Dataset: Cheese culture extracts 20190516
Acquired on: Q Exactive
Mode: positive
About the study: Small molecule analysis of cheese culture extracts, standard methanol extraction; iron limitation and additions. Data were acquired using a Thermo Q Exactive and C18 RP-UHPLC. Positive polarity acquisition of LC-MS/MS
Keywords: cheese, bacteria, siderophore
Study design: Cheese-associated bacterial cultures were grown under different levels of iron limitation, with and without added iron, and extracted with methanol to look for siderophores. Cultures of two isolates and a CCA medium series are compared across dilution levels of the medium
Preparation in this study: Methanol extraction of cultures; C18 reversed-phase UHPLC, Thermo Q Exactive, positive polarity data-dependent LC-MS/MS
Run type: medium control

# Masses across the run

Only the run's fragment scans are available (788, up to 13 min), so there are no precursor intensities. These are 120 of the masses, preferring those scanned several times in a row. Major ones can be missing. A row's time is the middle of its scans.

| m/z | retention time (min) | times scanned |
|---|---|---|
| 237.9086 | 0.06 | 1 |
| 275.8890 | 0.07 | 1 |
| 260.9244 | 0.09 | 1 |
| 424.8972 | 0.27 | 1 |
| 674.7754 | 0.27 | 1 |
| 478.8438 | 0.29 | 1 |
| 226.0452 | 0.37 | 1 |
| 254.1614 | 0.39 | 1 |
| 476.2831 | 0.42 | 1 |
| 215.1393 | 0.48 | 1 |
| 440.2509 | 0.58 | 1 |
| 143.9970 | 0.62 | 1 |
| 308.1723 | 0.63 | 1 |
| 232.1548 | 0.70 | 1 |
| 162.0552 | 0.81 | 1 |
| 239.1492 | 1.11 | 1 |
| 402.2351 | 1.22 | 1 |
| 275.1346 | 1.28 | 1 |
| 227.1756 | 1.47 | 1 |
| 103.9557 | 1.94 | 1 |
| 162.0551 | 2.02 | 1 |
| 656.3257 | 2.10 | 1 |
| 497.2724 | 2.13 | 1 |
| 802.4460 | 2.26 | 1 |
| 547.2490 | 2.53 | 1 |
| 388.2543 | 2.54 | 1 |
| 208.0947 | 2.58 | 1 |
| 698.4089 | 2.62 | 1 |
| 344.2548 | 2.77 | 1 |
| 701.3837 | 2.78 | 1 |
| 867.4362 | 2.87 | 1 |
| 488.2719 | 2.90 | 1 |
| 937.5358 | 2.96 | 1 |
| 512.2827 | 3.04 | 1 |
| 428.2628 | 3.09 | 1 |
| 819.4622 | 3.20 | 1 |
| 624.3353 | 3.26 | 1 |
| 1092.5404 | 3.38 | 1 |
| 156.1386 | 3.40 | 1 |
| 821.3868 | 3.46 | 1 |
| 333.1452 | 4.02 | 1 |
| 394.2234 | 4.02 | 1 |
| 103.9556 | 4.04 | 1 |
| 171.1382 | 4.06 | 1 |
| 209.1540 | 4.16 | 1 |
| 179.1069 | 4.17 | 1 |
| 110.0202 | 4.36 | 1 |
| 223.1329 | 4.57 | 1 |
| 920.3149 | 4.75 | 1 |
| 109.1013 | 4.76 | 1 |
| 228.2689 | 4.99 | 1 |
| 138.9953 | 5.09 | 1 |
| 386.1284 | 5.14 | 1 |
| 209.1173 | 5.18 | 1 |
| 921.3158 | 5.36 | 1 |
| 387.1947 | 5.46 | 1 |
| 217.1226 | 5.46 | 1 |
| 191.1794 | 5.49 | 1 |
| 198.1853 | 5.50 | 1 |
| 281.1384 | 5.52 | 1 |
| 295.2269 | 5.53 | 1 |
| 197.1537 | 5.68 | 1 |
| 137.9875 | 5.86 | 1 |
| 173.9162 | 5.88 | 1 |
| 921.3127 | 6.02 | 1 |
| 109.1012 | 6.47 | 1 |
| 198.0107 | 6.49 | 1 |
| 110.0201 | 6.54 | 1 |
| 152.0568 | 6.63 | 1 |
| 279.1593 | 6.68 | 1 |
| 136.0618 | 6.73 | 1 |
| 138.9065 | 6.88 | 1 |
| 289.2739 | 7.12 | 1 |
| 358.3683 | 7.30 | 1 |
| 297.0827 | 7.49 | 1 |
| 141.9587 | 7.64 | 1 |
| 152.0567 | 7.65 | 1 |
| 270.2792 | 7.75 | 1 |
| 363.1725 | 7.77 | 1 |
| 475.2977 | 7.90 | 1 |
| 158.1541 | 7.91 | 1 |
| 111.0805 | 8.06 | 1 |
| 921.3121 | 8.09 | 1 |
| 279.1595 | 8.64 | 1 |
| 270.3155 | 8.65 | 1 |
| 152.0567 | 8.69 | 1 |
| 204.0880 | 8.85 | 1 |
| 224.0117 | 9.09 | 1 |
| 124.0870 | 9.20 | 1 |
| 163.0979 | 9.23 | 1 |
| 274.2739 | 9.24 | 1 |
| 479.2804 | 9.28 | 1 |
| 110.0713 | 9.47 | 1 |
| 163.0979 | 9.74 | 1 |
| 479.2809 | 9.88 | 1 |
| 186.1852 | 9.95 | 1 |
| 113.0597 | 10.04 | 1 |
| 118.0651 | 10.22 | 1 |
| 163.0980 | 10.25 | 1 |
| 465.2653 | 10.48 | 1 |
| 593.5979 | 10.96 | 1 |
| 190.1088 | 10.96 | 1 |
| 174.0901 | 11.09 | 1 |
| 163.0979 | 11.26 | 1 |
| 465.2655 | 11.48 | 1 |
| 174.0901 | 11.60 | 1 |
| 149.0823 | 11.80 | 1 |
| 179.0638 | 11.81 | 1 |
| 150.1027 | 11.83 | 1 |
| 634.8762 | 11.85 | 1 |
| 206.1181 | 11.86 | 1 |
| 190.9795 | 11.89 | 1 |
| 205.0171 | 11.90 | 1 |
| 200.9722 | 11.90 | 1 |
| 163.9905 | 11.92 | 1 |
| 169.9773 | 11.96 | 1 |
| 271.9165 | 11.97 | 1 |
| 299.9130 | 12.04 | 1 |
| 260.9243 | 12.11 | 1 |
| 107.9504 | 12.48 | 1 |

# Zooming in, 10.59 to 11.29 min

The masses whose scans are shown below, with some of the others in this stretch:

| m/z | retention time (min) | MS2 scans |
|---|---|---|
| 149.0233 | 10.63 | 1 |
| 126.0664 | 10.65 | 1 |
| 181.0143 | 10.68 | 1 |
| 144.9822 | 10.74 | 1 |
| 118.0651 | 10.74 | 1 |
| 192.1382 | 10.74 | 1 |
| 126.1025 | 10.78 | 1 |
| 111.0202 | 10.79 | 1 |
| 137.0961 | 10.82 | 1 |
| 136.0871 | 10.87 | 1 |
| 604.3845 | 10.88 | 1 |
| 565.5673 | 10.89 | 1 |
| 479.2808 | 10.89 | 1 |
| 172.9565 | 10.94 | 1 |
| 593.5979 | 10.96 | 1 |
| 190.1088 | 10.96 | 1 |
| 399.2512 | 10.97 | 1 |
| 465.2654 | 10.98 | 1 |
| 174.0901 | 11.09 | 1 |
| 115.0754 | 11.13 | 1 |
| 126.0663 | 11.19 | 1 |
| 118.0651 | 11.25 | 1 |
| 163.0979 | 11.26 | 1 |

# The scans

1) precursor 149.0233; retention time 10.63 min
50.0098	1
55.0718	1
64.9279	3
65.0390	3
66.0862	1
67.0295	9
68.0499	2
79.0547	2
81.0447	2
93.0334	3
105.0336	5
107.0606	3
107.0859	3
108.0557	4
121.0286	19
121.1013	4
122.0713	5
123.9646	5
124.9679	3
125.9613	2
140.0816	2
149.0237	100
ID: The ion is C8H5O3+.

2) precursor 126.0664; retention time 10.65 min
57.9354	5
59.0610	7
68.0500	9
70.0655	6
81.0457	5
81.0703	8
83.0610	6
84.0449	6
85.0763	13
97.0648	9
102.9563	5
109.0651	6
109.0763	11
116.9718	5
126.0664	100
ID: Ion C5H8N3O+, likely [M+H]+ of C5H7N3O; structure open.

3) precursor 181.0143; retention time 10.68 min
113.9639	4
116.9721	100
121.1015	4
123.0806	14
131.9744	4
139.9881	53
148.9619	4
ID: Likely inorganic or metal-containing ion.

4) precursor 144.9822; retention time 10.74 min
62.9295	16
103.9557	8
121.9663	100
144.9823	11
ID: Likely inorganic or metal-containing ion.

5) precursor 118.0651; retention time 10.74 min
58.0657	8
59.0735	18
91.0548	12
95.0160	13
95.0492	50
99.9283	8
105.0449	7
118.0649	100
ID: The ion is C8H8N+.

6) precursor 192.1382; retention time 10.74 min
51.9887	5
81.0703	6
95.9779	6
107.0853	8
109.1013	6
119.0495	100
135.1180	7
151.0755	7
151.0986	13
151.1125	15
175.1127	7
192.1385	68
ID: Tentatively DEET, CCN(CC)C(=O)c1cccc(C)c1 or a related isomer (C12H17NO, [M+H]+).
Chance of each structure for C12H17NO [M+H]+:
0.33 DEET, CCN(CC)C(=O)c1cccc(C)c1
0.10 4-methyl-N-(2-methylpropyl)benzamide, Cc1ccc(C(=O)NCC(C)C)cc1
0.08 N,N-diethyl-4-methylbenzamide, CCN(CC)C(=O)c1ccc(C)cc1
0.49 none of these
Annotated peaks:
192.1385 = precursor
175.1127 = C12H15O+ (NH3 lost)
151.1125 = C10H15O+ (C2H3N lost)
151.0986 = C9H13NO+•
135.1180 = C10H15+ (C2H3NO lost)
119.0495 = C8H7O+ (C4H11N lost)
109.1013 = C8H13+ (C4H5NO lost)
107.0853 = C8H11+ (C4H7NO lost)
81.0703 = C6H9+

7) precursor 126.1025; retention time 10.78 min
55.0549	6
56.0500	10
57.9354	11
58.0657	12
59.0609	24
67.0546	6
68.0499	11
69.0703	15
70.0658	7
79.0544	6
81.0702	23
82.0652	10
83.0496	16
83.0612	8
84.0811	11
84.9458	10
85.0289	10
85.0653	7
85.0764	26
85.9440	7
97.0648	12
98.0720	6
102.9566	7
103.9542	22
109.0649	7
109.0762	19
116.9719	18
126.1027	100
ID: The ion is C6H12N3+.
Annotated peaks:
126.1027 = precursor
109.0762 = C6H9N2+ (NH3 lost)
98.0720 = C4H8N3+ (C2H4 lost)
85.0764 = C4H9N2+ (C2H3N lost)
84.0811 = C5H10N+ (CH2N2 lost)
83.0612 = C4H7N2+ (C2H5N lost)
82.0652 = C5H8N+ (CH4N2 lost)
70.0658 = C4H8N+ (C2H4N2 lost)
69.0703 = C5H9+ (CH3N3 lost)
68.0499 = C4H6N+ (C2H6N2 lost)
67.0546 = C5H7+ (CH5N3 lost)
59.0609 = C2H7N2+ (C4H5N lost)
58.0657 = C3H8N+ (C3H4N2 lost)
56.0500 = C3H6N+ (C3H6N2 lost)
55.0549 = C4H7+ (C2H5N3 lost)

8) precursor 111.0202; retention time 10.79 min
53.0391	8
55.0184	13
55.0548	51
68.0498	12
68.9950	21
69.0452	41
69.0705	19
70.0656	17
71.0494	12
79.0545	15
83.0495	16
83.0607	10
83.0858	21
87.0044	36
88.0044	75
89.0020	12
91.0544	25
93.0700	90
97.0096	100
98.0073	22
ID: Small ions: 55.0184 C3H3O+.

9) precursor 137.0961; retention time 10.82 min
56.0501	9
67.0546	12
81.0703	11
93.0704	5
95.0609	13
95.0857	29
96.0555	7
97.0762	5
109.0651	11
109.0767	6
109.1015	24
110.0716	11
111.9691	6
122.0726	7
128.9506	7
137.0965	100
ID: The ion is C9H13O+.
Annotated peaks:
137.0965 = precursor
122.0726 = C8H10O+•
109.1015 = C8H13+ (CO lost)
109.0651 = C7H9O+ (C2H4 lost)
95.0857 = C7H11+ (C2H2O lost)
93.0704 = C7H9+ (C2H4O lost)
81.0703 = C6H9+ (C3H4O lost)
67.0546 = C5H7+ (C4H6O lost)

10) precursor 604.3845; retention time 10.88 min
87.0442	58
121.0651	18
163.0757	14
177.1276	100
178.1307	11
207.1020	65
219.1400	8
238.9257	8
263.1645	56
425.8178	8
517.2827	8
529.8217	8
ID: Likely Cc1cc(CCC(=O)OCCOCCOCCOC(=O)CCc2cc(C)c(O)c(C(C)(C)C)c2)cc(C(C)(C)C)c1O (C34H50O8, [M+NH4]+).
Chance of each structure for C34H50O8 [M+NH4]+:
0.72 Cc1cc(CCC(=O)OCCOCCOCCOC(=O)CCc2cc(C)c(O)c(C(C)(C)C)c2)cc(C(C)(C)C)c1O
0.28 none of these
Annotated peaks:
263.1645 = C16H23O3+
207.1020 = C12H15O3+
177.1276 = C12H17O+
163.0757 = C10H11O2+
121.0651 = C8H9O+
87.0442 = C4H7O2+

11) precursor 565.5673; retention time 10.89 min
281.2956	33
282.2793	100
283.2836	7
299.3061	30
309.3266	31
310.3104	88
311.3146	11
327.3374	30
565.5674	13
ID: [M+H]+ of C36H72N2O2; probably N-[2-(hexadecanoylamino)ethyl]octadecanamide, CCCCCCCCCCCCCCCCCC(=O)NCCNC(=O)CCCCCCCCCCCCCCC or a near isomer.
Annotated peaks:
565.5674 = precursor
327.3374 = C20H43N2O+
310.3104 = C20H40NO+
309.3266 = C20H41N2+
299.3061 = C18H39N2O+
282.2793 = C18H36NO+
281.2956 = C18H37N2+

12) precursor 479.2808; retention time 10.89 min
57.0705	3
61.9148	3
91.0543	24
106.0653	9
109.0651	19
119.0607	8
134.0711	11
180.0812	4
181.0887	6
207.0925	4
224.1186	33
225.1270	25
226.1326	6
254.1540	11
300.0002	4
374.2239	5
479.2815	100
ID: Ion C31H35N4O+, likely [M+H]+ of C31H34N4O; structure open.
Annotated peaks:
479.2815 = precursor
374.2239 = C24H28N3O+
254.1540 = C17H20NO+
225.1270 = C16H17O+
224.1186 = C14H14N3+
207.0925 = C14H11N2+
181.0887 = C13H11N+•
180.0812 = C13H10N+
134.0711 = C7H8N3+
119.0607 = C7H7N2+
109.0651 = C7H9O+
106.0653 = C7H8N+
91.0543 = C7H7+
57.0705 = C4H9+

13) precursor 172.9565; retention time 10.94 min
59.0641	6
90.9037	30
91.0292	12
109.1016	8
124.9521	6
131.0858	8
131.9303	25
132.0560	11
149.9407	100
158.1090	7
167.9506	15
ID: Likely inorganic or metal-containing ion.

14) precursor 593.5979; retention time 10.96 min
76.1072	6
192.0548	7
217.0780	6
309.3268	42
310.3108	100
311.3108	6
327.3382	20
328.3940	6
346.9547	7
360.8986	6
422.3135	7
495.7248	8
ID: Ion formula probably C38H77N2O2+. The call may need more than this one scan.
Chance of each structure for C38H76N2O2 [M+H]+:
0.41 CCCCCCCCCCCCCCCCCC(=O)NCCNC(=O)CCCCCCCCCCCCCCCCC
0.59 none of these
Annotated peaks:
327.3382 = C20H43N2O+
310.3108 = C20H40NO+
309.3268 = C20H41N2+

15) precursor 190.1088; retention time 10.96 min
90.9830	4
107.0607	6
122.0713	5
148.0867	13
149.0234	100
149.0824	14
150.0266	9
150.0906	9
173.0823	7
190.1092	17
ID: Ion formula probably C9H12N5+. Another ion of the same compound would help confirm this. Much of the strong signal is not assigned to this ion.

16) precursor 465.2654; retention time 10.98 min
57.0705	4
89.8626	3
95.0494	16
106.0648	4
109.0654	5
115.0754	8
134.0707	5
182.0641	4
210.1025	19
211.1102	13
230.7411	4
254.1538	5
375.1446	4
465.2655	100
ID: The ion is C30H33N4O+. This scan alone may not settle the call.
Annotated peaks:
465.2655 = precursor
254.1538 = C17H20NO+
211.1102 = C13H13N3+•
210.1025 = C13H12N3+
134.0707 = C7H8N3+
109.0654 = C7H9O+
106.0648 = C7H8N+
95.0494 = C6H7O+
57.0705 = C4H9+

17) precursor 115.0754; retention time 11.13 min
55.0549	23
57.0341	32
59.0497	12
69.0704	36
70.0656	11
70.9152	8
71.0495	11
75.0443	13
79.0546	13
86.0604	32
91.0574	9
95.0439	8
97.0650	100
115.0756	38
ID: Precursor loses H2O to 97.0650, 2 H2O to 79.0546, CH2O2 to 69.0704, C2H4O2 to 55.0549. Small ions: 97.0650 C6H9O+, 86.0604 C4H8NO+, 75.0443 C3H7O2+, 71.0495 C4H7O+, 70.0656 C4H8N+, 69.0704 C5H9+, 59.0497 C3H7O+, 57.0341 C3H5O+, 55.0549 C4H7+.

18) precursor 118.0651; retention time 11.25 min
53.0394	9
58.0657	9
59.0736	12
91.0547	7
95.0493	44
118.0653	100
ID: The ion is C8H8N+.

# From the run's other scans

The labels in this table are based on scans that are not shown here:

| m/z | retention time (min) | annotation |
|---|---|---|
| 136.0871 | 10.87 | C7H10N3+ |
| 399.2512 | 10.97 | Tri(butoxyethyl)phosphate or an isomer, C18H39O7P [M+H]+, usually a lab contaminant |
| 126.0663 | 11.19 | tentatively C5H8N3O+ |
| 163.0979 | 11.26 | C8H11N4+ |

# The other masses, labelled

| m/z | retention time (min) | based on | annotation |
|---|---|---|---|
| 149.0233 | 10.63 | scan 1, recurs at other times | probably C8H5O3+ (perhaps background, or a peak's tail) |
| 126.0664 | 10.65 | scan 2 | probably C5H7N3O [M+H]+ |
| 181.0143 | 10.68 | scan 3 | probably an inorganic or metal-containing ion |
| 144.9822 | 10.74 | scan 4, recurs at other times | probably an inorganic or metal-containing ion (perhaps background, or a peak's tail) |
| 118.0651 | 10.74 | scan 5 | probably C8H8N+ |
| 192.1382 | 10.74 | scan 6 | tentatively DEET or an isomer, C12H17NO [M+H]+ |
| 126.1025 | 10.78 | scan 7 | C6H12N3+ |
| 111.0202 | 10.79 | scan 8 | unassigned |
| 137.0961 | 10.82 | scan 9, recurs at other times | C9H13O+ (perhaps background, or a peak's tail) |
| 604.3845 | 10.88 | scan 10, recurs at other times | likely Cc1cc(CCC(=O)OCCOCCOCCOC(=O)CCc2cc(C)c(O)c(C(C)(C)C)c2)cc(C(C)(C)C)c1O, C34H50O8 [M+NH4]+, usually a lab contaminant (perhaps background, or a peak's tail) |
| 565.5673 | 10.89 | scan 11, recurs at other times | likely N-[2-(hexadecanoylamino)ethyl]octadecanamide or an isomer, C36H72N2O2 [M+H]+, usually a lab contaminant (perhaps background, or a peak's tail) |
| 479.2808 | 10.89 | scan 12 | probably C31H34N4O [M+H]+ |
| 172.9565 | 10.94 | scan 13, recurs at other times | probably an inorganic or metal-containing ion (perhaps background, or a peak's tail) |
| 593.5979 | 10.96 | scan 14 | tentatively C38H77N2O2+ |
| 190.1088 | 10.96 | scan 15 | tentatively C9H12N5+ (the spectrum may be mixed) |
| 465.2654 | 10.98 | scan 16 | probably C30H33N4O+ |
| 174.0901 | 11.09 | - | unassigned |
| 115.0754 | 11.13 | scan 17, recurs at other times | unassigned (perhaps background, or a peak's tail) |
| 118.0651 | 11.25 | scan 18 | probably C8H8N+ |